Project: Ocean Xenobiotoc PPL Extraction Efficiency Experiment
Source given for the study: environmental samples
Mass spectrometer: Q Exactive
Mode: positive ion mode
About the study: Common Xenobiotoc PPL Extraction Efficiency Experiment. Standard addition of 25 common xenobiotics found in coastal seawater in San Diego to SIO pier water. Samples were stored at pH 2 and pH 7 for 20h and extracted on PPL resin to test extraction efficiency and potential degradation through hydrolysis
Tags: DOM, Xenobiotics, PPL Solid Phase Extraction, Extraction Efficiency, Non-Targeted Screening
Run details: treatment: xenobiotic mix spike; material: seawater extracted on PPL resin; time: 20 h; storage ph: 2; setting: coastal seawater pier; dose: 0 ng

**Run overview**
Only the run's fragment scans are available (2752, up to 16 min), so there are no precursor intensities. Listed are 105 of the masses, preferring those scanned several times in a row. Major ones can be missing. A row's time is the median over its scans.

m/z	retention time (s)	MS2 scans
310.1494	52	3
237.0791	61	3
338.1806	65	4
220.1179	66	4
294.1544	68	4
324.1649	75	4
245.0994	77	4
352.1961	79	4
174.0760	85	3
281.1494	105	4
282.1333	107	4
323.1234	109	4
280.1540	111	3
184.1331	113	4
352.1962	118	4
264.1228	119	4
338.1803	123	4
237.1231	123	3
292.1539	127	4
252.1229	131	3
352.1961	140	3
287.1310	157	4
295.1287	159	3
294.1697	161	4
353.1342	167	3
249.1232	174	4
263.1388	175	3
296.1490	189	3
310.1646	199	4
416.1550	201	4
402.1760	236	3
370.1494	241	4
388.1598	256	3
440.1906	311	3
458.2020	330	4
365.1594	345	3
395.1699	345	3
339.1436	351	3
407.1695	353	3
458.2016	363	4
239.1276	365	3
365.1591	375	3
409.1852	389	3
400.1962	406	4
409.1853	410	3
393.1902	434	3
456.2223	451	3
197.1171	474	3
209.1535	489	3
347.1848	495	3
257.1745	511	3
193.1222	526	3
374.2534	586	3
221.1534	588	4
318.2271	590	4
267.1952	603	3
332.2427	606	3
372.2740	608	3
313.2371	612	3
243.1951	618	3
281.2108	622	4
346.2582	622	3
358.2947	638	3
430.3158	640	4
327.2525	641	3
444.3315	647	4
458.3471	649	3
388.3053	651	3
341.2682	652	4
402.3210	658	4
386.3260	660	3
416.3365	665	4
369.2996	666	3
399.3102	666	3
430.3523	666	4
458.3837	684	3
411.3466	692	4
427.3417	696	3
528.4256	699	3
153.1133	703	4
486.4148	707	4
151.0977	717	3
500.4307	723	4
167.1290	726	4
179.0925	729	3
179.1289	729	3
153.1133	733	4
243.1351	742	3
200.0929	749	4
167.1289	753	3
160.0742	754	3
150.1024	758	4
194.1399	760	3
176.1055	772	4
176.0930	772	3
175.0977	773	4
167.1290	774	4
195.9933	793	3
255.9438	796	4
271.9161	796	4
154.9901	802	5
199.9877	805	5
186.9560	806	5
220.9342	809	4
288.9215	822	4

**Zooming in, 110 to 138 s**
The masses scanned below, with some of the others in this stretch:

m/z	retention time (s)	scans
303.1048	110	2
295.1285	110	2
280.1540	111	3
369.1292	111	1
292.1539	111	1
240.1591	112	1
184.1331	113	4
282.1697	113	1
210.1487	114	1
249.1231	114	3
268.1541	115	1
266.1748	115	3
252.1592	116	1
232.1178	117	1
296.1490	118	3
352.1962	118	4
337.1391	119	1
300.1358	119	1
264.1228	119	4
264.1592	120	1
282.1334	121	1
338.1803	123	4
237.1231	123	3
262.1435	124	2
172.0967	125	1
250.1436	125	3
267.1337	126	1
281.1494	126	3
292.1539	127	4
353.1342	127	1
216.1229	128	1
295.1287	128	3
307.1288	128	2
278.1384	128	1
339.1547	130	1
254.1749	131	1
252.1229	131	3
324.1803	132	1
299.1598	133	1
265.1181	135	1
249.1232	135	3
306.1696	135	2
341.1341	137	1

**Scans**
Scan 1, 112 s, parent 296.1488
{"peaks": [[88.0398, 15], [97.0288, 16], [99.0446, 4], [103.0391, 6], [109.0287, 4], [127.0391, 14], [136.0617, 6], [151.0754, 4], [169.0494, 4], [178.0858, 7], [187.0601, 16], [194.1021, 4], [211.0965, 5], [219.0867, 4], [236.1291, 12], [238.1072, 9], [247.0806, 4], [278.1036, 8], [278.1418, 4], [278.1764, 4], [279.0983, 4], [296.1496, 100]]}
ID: C15H22NO5+; most likely C15H21NO5 as [M+H]+. No structure assigned.
Peaks: m/z 88.0398 C3H6NO2+; m/z 97.0288 C5H5O2+; m/z 99.0446 C5H7O2+; m/z 103.0391 C4H7O3+; m/z 109.0287 C6H5O2+; m/z 127.0391 C6H7O3+; m/z 136.0617 C4H10NO4+; m/z 151.0754 C9H11O2+; m/z 169.0494 C8H9O4+; m/z 178.0858 C10H12NO2+; m/z 187.0601 C8H11O5+; m/z 194.1021 C7H16NO5+; m/z 211.0965 C11H15O4+ loss of C4H7NO; m/z 236.1291 C13H18NO3+ loss of C2H4O2; m/z 238.1072 C12H16NO4+ loss of C3H6O; m/z 296.1496 C15H22NO5+ precursor

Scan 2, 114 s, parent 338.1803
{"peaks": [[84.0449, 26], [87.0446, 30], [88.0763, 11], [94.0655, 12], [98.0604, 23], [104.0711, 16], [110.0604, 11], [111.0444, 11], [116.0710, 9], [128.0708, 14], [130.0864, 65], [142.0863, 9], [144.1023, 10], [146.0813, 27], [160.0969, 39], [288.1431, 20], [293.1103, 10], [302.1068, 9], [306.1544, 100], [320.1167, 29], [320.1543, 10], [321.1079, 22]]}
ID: C14H28NO8+; most likely C14H27NO8 as [M+H]+. No structure assigned. Class: Organooxygen compounds.
Peaks: m/z 84.0449 C4H6NO+; m/z 87.0446 C4H7O2+; m/z 88.0763 C4H10NO+; m/z 94.0655 C6H8N+; m/z 98.0604 C5H8NO+; m/z 104.0711 C4H10NO2+; m/z 110.0604 C6H8NO+; m/z 111.0444 C6H7O2+; m/z 116.0710 C5H10NO2+; m/z 128.0708 C6H10NO2+; m/z 130.0864 C6H12NO2+; m/z 142.0863 C7H12NO2+; m/z 144.1023 C7H14NO2+; m/z 146.0813 C6H12NO3+; m/z 160.0969 C7H14NO3+

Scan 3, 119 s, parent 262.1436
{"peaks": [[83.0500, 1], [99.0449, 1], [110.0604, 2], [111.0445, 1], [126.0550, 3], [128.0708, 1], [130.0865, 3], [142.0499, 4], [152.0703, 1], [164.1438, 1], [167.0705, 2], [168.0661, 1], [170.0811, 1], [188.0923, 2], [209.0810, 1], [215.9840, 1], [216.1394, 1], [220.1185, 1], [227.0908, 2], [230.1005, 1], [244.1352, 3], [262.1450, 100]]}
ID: Composition C15H20NO3+; not identified further.
Peaks: m/z 83.0500 C5H7O+; m/z 99.0449 C5H7O2+; m/z 110.0604 C6H8NO+; m/z 111.0445 C6H7O2+; m/z 126.0550 C6H8NO2+; m/z 128.0708 C6H10NO2+; m/z 130.0865 C6H12NO2+; m/z 142.0499 C6H8NO3+; m/z 152.0703 C8H10NO2+; m/z 164.1438 C11H18N+ loss of C4H2O3; m/z 167.0705 C9H11O3+ loss of C6H9N; m/z 168.0661 C8H10NO3+ loss of C7H10; m/z 170.0811 C8H12NO3+ loss of C7H8; m/z 216.1394 C14H18NO+ loss of CH2O2; m/z 262.1450 C15H20NO3+ precursor

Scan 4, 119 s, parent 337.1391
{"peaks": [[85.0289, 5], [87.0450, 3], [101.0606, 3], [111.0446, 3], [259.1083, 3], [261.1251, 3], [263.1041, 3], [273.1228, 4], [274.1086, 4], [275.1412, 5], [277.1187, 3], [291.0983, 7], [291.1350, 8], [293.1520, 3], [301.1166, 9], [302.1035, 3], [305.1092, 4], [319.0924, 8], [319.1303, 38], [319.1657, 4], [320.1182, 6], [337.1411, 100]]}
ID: Composition C16H21N2O6+; not identified further.
Peaks: m/z 85.0289 C4H5O2+; m/z 87.0450 C4H7O2+; m/z 101.0606 C5H9O2+; m/z 111.0446 C6H7O2+; m/z 259.1083 C14H15N2O3+ loss of C2H6O3; m/z 261.1251 C14H17N2O3+ loss of C2H4O3; m/z 263.1041 C13H15N2O4+ loss of C3H6O2; m/z 274.1086 C15H16NO4+ loss of CH5NO2; m/z 277.1187 C14H17N2O4+ loss of C2H4O2; m/z 291.0983 C14H15N2O5+ loss of C2H6O; m/z 291.1350 C15H19N2O4+ loss of CH2O2; m/z 302.1035 C16H16NO5+ loss of H2O + NH3; m/z 319.1303 C16H19N2O5+ loss of H2O; m/z 337.1411 C16H21N2O6+ precursor

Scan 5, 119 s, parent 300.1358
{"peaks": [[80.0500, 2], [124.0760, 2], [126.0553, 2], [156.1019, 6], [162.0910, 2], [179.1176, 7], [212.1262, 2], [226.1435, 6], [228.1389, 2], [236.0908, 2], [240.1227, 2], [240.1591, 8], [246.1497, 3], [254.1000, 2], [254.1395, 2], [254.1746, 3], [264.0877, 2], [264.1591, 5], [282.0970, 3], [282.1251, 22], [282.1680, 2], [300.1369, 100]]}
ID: Losses from the precursor: H2O to 282.1251, HCl to 264.1591. Small ions: 156.1019 C8H14NO2+, 126.0553 C6H8NO2+, 124.0760 C7H10NO+, 80.0500 C5H6N+.

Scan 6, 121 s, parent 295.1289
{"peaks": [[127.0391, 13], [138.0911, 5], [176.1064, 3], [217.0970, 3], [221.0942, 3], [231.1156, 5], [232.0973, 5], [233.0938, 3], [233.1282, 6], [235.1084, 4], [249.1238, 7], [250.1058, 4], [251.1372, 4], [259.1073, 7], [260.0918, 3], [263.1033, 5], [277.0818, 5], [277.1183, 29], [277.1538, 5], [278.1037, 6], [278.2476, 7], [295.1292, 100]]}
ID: Composition C14H19N2O5+; not identified further.
Peaks: m/z 127.0391 C6H7O3+; m/z 138.0911 C8H12NO+; m/z 217.0970 C12H13N2O2+ loss of C2H6O3; m/z 232.0973 C13H14NO3+ loss of CH5NO2; m/z 233.1282 C13H17N2O2+ loss of CH2O3; m/z 235.1084 C12H15N2O3+ loss of C2H4O2; m/z 249.1238 C13H17N2O3+ loss of CH2O2; m/z 260.0918 C14H14NO4+ loss of H2O + NH3; m/z 263.1033 C13H15N2O4+ loss of CH4O; m/z 277.1183 C14H17N2O4+ loss of H2O; m/z 278.1037 C14H16NO5+ loss of NH3; m/z 295.1292 C14H19N2O5+ precursor

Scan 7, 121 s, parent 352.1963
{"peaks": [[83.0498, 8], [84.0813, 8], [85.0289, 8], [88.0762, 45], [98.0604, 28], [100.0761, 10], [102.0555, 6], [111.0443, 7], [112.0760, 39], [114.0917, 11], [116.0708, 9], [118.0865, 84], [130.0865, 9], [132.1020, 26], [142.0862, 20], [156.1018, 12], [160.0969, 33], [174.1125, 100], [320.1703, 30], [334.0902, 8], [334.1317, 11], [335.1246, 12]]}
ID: C15H30NO8+; most likely C15H29NO8 as [M+H]+. No structure assigned. Class: Organooxygen compounds.
Peaks: m/z 83.0498 C5H7O+; m/z 84.0813 C5H10N+; m/z 85.0289 C4H5O2+; m/z 88.0762 C4H10NO+; m/z 98.0604 C5H8NO+; m/z 100.0761 C5H10NO+; m/z 102.0555 C4H8NO2+; m/z 111.0443 C6H7O2+; m/z 112.0760 C6H10NO+; m/z 114.0917 C6H12NO+; m/z 116.0708 C5H10NO2+; m/z 118.0865 C5H12NO2+; m/z 130.0865 C6H12NO2+; m/z 132.1020 C6H14NO2+; m/z 142.0862 C7H12NO2+; m/z 156.1018 C8H14NO2+; m/z 160.0969 C7H14NO3+; m/z 174.1125 C8H16NO3+; m/z 320.1703 C14H26NO7+ loss of CH4O

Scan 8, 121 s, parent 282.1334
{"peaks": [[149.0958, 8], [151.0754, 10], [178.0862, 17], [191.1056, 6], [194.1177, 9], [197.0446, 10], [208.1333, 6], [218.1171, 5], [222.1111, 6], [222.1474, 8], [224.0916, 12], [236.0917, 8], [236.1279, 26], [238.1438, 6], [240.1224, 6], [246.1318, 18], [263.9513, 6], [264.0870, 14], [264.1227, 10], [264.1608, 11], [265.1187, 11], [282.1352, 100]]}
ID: C14H20NO5+; most likely C14H19NO5 as [M+H]+. No structure assigned.
Peaks: m/z 149.0958 C10H13O+; m/z 151.0754 C9H11O2+; m/z 178.0862 C10H12NO2+; m/z 194.1177 C11H16NO2+ loss of C3H4O3; m/z 197.0446 C9H9O5+ loss of C5H11N; m/z 208.1333 C12H18NO2+ loss of C2H2O3; m/z 224.0916 C11H14NO4+ loss of C3H6O; m/z 236.0917 C12H14NO4+ loss of C2H6O; m/z 236.1279 C13H18NO3+ loss of CH2O2; m/z 238.1438 C13H20NO3+ loss of CO2; m/z 282.1352 C14H20NO5+ precursor

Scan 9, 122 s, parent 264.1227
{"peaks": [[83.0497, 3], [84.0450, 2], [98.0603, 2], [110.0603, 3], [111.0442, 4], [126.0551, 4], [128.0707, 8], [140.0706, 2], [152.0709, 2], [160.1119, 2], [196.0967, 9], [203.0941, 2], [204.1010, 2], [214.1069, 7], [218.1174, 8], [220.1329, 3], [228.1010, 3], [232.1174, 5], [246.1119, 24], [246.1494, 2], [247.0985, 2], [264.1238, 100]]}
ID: Composition C14H18NO4+; not identified further.
Peaks: m/z 83.0497 C5H7O+; m/z 84.0450 C4H6NO+; m/z 98.0603 C5H8NO+; m/z 110.0603 C6H8NO+; m/z 111.0442 C6H7O2+; m/z 126.0551 C6H8NO2+; m/z 128.0707 C6H10NO2+; m/z 140.0706 C7H10NO2+; m/z 152.0709 C8H10NO2+; m/z 160.1119 C11H14N+; m/z 196.0967 C10H14NO3+ loss of C4H4O; m/z 218.1174 C13H16NO2+ loss of CH2O2; m/z 220.1329 C13H18NO2+ loss of CO2; m/z 264.1238 C14H18NO4+ precursor

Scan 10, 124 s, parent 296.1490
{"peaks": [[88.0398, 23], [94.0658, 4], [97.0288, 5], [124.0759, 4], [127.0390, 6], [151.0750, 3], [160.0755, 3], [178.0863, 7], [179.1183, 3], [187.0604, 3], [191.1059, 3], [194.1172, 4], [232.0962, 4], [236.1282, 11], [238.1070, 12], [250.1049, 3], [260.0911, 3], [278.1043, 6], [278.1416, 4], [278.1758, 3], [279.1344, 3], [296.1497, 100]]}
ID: Composition C15H22NO5+; not identified further.
Peaks: m/z 88.0398 C3H6NO2+; m/z 94.0658 C6H8N+; m/z 97.0288 C5H5O2+; m/z 124.0759 C7H10NO+; m/z 127.0390 C6H7O3+; m/z 151.0750 C9H11O2+; m/z 160.0755 C10H10NO+; m/z 178.0863 C10H12NO2+; m/z 187.0604 C8H11O5+; m/z 194.1172 C11H16NO2+; m/z 236.1282 C13H18NO3+ loss of C2H4O2; m/z 296.1497 C15H22NO5+ precursor

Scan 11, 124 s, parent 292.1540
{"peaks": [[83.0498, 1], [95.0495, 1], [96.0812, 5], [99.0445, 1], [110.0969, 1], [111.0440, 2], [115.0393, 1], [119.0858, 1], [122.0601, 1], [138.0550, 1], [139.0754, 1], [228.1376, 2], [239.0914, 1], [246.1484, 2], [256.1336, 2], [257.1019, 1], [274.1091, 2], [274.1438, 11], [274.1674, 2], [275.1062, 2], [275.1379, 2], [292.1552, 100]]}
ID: C16H22NO4+; most likely C16H21NO4 as [M+H]+. No structure assigned.
Peaks: m/z 83.0498 C5H7O+; m/z 95.0495 C6H7O+; m/z 96.0812 C6H10N+; m/z 99.0445 C5H7O2+; m/z 110.0969 C7H12N+; m/z 111.0440 C6H7O2+; m/z 115.0393 C5H7O3+; m/z 119.0858 C9H11+; m/z 122.0601 C7H8NO+; m/z 138.0550 C7H8NO2+; m/z 139.0754 C8H11O2+; m/z 256.1336 C16H18NO2+ loss of 2 H2O; m/z 274.1438 C16H20NO3+ loss of H2O; m/z 292.1552 C16H22NO4+ precursor

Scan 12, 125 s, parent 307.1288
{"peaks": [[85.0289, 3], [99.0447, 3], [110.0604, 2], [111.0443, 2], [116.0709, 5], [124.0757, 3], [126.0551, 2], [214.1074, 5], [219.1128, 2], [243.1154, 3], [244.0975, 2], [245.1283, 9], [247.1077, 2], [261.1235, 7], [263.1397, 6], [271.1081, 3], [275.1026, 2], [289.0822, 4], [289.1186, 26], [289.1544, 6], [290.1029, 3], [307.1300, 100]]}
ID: Composition C15H19N2O5+; not identified further.
Peaks: m/z 85.0289 C4H5O2+; m/z 99.0447 C5H7O2+; m/z 110.0604 C6H8NO+; m/z 111.0443 C6H7O2+; m/z 116.0709 C5H10NO2+; m/z 124.0757 C7H10NO+; m/z 126.0551 C6H8NO2+; m/z 214.1074 C10H16NO4+ loss of C5H3NO; m/z 219.1128 C12H15N2O2+ loss of C3H4O3; m/z 244.0975 C14H14NO3+ loss of CH5NO2; m/z 245.1283 C14H17N2O2+ loss of CH2O3; m/z 247.1077 C13H15N2O3+ loss of C2H4O2; m/z 261.1235 C14H17N2O3+ loss of CH2O2; m/z 263.1397 C14H19N2O3+ loss of CO2; m/z 271.1081 C15H15N2O3+ loss of 2 H2O; m/z 275.1026 C14H15N2O4+ loss of CH4O; m/z 289.1186 C15H17N2O4+ loss of H2O; m/z 290.1029 C15H16NO5+ loss of NH3; m/z 307.1300 C15H19N2O5+ precursor

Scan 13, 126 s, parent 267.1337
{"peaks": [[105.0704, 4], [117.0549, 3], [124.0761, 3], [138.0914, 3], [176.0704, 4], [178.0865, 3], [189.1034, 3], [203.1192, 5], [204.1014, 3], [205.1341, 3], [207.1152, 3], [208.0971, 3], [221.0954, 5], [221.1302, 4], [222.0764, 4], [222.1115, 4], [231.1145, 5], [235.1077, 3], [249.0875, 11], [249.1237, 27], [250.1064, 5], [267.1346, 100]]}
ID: Composition C13H19N2O4+; not identified further.
Peaks: m/z 105.0704 C8H9+; m/z 117.0549 C5H9O3+; m/z 124.0761 C7H10NO+; m/z 138.0914 C8H12NO+; m/z 176.0704 C10H10NO2+ loss of C3H9NO2; m/z 178.0865 C10H12NO2+ loss of C3H7NO2; m/z 189.1034 C11H13N2O+ loss of C2H6O3; m/z 203.1192 C12H15N2O+ loss of CH2O2 + H2O; m/z 205.1341 C12H17N2O+ loss of CH2O3; m/z 208.0971 C11H14NO3+ loss of C2H5NO; m/z 222.0764 C11H12NO4+ loss of C2H7N; m/z 235.1077 C12H15N2O3+ loss of CH4O; m/z 249.1237 C13H17N2O3+ loss of H2O; m/z 267.1346 C13H19N2O4+ precursor

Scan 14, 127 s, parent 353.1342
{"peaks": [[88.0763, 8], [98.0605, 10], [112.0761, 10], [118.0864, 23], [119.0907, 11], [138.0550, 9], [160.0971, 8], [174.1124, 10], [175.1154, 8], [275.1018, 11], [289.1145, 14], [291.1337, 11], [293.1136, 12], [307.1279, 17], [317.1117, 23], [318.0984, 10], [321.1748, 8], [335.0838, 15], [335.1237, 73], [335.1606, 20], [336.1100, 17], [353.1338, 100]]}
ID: Best ion formula, uncertain: C16H21N2O7+.
Peaks: m/z 88.0763 C4H10NO+; m/z 98.0605 C5H8NO+; m/z 112.0761 C6H10NO+; m/z 118.0864 C5H12NO2+; m/z 138.0550 C7H8NO2+; m/z 160.0971 C7H14NO3+; m/z 174.1124 C8H16NO3+; m/z 293.1136 C14H17N2O5+ loss of C2H4O2; m/z 318.0984 C16H16NO6+ loss of H2O + NH3; m/z 335.1237 C16H19N2O6+ loss of H2O; m/z 353.1338 C16H21N2O7+ precursor

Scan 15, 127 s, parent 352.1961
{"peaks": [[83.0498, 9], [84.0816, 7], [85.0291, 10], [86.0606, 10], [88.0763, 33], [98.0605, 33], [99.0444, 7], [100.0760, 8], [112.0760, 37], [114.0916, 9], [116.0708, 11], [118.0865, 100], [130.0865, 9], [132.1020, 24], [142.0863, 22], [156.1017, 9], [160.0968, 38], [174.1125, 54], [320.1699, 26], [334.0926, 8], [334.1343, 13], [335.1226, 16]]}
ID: C15H30NO8+; most likely C15H29NO8 as [M+H]+. No structure assigned.
Peaks: m/z 83.0498 C5H7O+; m/z 84.0816 C5H10N+; m/z 85.0291 C4H5O2+; m/z 86.0606 C4H8NO+; m/z 88.0763 C4H10NO+; m/z 98.0605 C5H8NO+; m/z 99.0444 C5H7O2+; m/z 100.0760 C5H10NO+; m/z 112.0760 C6H10NO+; m/z 114.0916 C6H12NO+; m/z 116.0708 C5H10NO2+; m/z 118.0865 C5H12NO2+; m/z 130.0865 C6H12NO2+; m/z 132.1020 C6H14NO2+; m/z 142.0863 C7H12NO2+; m/z 156.1017 C8H14NO2+; m/z 160.0968 C7H14NO3+; m/z 174.1125 C8H16NO3+

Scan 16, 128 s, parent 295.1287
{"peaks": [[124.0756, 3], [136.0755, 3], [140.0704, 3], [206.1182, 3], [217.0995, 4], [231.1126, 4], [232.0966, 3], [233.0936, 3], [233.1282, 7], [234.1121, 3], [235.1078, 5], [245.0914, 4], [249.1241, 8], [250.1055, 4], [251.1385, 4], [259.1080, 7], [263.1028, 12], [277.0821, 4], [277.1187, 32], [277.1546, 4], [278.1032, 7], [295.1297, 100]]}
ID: Composition C14H19N2O5+; not identified further.
Peaks: m/z 124.0756 C7H10NO+; m/z 136.0755 C8H10NO+; m/z 140.0704 C7H10NO2+; m/z 206.1182 C12H16NO2+ loss of C2H3NO3; m/z 231.1126 C13H15N2O2+ loss of CH2O2 + H2O; m/z 232.0966 C13H14NO3+ loss of CH5NO2; m/z 233.0936 C12H13N2O3+ loss of C2H6O2; m/z 233.1282 C13H17N2O2+ loss of CH2O3; m/z 235.1078 C12H15N2O3+ loss of C2H4O2; m/z 249.1241 C13H17N2O3+ loss of CH2O2; m/z 259.1080 C14H15N2O3+ loss of 2 H2O; m/z 263.1028 C13H15N2O4+ loss of CH4O; m/z 277.1187 C14H17N2O4+ loss of H2O; m/z 278.1032 C14H16NO5+ loss of NH3; m/z 295.1297 C14H19N2O5+ precursor

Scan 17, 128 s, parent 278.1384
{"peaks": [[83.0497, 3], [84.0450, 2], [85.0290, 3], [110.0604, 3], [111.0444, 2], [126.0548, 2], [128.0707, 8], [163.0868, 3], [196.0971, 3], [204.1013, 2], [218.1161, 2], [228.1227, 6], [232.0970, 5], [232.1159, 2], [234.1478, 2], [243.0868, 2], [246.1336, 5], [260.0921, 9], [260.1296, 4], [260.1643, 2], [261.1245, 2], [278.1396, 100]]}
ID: Composition C15H20NO4+; not identified further.
Peaks: m/z 83.0497 C5H7O+; m/z 84.0450 C4H6NO+; m/z 85.0290 C4H5O2+; m/z 110.0604 C6H8NO+; m/z 111.0444 C6H7O2+; m/z 126.0548 C6H8NO2+; m/z 128.0707 C6H10NO2+; m/z 196.0971 C10H14NO3+ loss of C5H6O; m/z 232.0970 C13H14NO3+ loss of C2H6O; m/z 260.1296 C15H18NO3+ loss of H2O; m/z 278.1396 C15H20NO4+ precursor

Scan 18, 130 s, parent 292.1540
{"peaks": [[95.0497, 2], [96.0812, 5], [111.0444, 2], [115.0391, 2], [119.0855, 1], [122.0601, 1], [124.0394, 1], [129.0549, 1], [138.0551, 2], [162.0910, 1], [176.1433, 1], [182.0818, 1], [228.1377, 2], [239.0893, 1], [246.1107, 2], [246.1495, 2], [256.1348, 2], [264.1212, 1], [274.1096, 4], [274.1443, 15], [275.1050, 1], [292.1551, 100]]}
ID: C16H22NO4+; most likely C16H21NO4 as [M+H]+. No structure assigned.
Peaks: m/z 95.0497 C6H7O+; m/z 96.0812 C6H10N+; m/z 111.0444 C6H7O2+; m/z 115.0391 C5H7O3+; m/z 119.0855 C9H11+; m/z 122.0601 C7H8NO+; m/z 124.0394 C6H6NO2+; m/z 129.0549 C6H9O3+; m/z 138.0551 C7H8NO2+; m/z 162.0910 C10H12NO+; m/z 176.1433 C12H18N+; m/z 182.0818 C9H12NO3+; m/z 246.1495 C15H20NO2+ loss of CH2O2; m/z 256.1348 C16H18NO2+ loss of 2 H2O; m/z 274.1443 C16H20NO3+ loss of H2O; m/z 292.1551 C16H22NO4+ precursor

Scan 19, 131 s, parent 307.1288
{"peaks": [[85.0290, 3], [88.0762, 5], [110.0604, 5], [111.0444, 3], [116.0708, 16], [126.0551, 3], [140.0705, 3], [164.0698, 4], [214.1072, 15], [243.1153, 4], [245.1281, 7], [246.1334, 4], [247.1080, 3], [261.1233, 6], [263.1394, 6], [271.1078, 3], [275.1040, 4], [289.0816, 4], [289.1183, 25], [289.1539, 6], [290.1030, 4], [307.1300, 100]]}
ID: Composition C15H19N2O5+; not identified further.
Peaks: m/z 85.0290 C4H5O2+; m/z 88.0762 C4H10NO+; m/z 110.0604 C6H8NO+; m/z 111.0444 C6H7O2+; m/z 116.0708 C5H10NO2+; m/z 126.0551 C6H8NO2+; m/z 140.0705 C7H10NO2+; m/z 214.1072 C10H16NO4+ loss of C5H3NO; m/z 247.1080 C13H15N2O3+ loss of C2H4O2; m/z 261.1233 C14H17N2O3+ loss of CH2O2; m/z 263.1394 C14H19N2O3+ loss of CO2; m/z 271.1078 C15H15N2O3+ loss of 2 H2O; m/z 275.1040 C14H15N2O4+ loss of CH4O; m/z 289.1183 C15H17N2O4+ loss of H2O; m/z 290.1030 C15H16NO5+ loss of NH3; m/z 307.1300 C15H19N2O5+ precursor

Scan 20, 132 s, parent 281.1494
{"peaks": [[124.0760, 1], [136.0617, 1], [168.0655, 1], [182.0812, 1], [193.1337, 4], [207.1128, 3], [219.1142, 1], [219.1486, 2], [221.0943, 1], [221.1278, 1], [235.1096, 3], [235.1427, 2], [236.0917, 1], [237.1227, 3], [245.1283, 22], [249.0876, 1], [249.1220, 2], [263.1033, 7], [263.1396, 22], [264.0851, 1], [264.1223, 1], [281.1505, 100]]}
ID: Composition C14H21N2O4+; not identified further.
Peaks: m/z 124.0760 C7H10NO+; m/z 136.0617 C4H10NO4+; m/z 168.0655 C8H10NO3+; m/z 182.0812 C9H12NO3+ loss of C5H9NO; m/z 193.1337 C11H17N2O+ loss of C3H4O3; m/z 207.1128 C11H15N2O2+ loss of C3H6O2; m/z 219.1142 C12H15N2O2+ loss of C2H6O2; m/z 236.0917 C12H14NO4+ loss of C2H7N; m/z 245.1283 C14H17N2O2+ loss of 2 H2O; m/z 263.1396 C14H19N2O3+ loss of H2O; m/z 281.1505 C14H21N2O4+ precursor
Chance of each structure for C14H20N2O4 [M+H]+: NCCCC(NC(Cc1ccccc1)C(=O)O)C(=O)O, p=0.15; 2,5-bis(propylamino)terephthalic acid, CCCNc1cc(C(=O)O)c(NCCC)cc1C(=O)O, p=0.09; not listed, p=0.76

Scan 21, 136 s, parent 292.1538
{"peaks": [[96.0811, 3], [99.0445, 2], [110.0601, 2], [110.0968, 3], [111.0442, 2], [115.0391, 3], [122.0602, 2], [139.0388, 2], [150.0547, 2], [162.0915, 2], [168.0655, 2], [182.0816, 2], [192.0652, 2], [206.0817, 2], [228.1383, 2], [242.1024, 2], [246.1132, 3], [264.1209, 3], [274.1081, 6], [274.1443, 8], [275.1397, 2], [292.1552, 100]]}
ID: C16H22NO4+; most likely C16H21NO4 as [M+H]+. No structure assigned.
Peaks: m/z 96.0811 C6H10N+; m/z 99.0445 C5H7O2+; m/z 110.0601 C6H8NO+; m/z 110.0968 C7H12N+; m/z 111.0442 C6H7O2+; m/z 115.0391 C5H7O3+; m/z 122.0602 C7H8NO+; m/z 139.0388 C7H7O3+; m/z 150.0547 C8H8NO2+; m/z 162.0915 C10H12NO+; m/z 168.0655 C8H10NO3+; m/z 182.0816 C9H12NO3+; m/z 192.0652 C10H10NO3+; m/z 206.0817 C11H12NO3+ loss of C5H10O; m/z 228.1383 C15H18NO+ loss of CH2O2 + H2O; m/z 246.1132 C14H16NO3+ loss of C2H6O; m/z 274.1443 C16H20NO3+ loss of H2O; m/z 292.1552 C16H22NO4+ precursor

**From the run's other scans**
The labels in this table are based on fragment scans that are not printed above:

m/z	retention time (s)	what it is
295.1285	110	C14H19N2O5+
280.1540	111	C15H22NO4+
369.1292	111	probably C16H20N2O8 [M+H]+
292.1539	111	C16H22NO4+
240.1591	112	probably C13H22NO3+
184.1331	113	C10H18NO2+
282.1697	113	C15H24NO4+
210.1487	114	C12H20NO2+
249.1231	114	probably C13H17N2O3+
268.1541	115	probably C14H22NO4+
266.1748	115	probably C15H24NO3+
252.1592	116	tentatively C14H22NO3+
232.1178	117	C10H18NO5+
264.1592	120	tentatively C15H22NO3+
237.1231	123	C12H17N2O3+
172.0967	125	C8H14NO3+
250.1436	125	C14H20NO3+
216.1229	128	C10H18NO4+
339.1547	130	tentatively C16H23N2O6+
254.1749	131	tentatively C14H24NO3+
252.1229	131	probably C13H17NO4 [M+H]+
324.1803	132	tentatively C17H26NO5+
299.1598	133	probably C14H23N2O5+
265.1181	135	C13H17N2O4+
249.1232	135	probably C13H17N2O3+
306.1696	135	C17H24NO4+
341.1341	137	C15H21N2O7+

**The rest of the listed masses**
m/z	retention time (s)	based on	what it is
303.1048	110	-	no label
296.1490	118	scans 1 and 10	probably C15H21NO5 [M+H]+
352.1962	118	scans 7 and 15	probably C15H29NO8 [M+H]+
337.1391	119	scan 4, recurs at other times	C16H21N2O6+ (perhaps background, or a peak's tail)
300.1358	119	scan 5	no label
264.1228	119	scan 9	C14H18NO4+
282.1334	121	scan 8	probably C14H19NO5 [M+H]+
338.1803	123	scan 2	probably C14H27NO8 [M+H]+
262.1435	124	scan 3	C15H20NO3+
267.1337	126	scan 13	C13H19N2O4+
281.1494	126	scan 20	C14H21N2O4+
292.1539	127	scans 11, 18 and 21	probably C16H21NO4 [M+H]+
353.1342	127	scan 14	tentatively C16H21N2O7+
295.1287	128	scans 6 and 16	C14H19N2O5+
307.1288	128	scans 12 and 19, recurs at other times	C15H19N2O5+ (perhaps background, or a peak's tail)
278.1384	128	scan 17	C15H20NO4+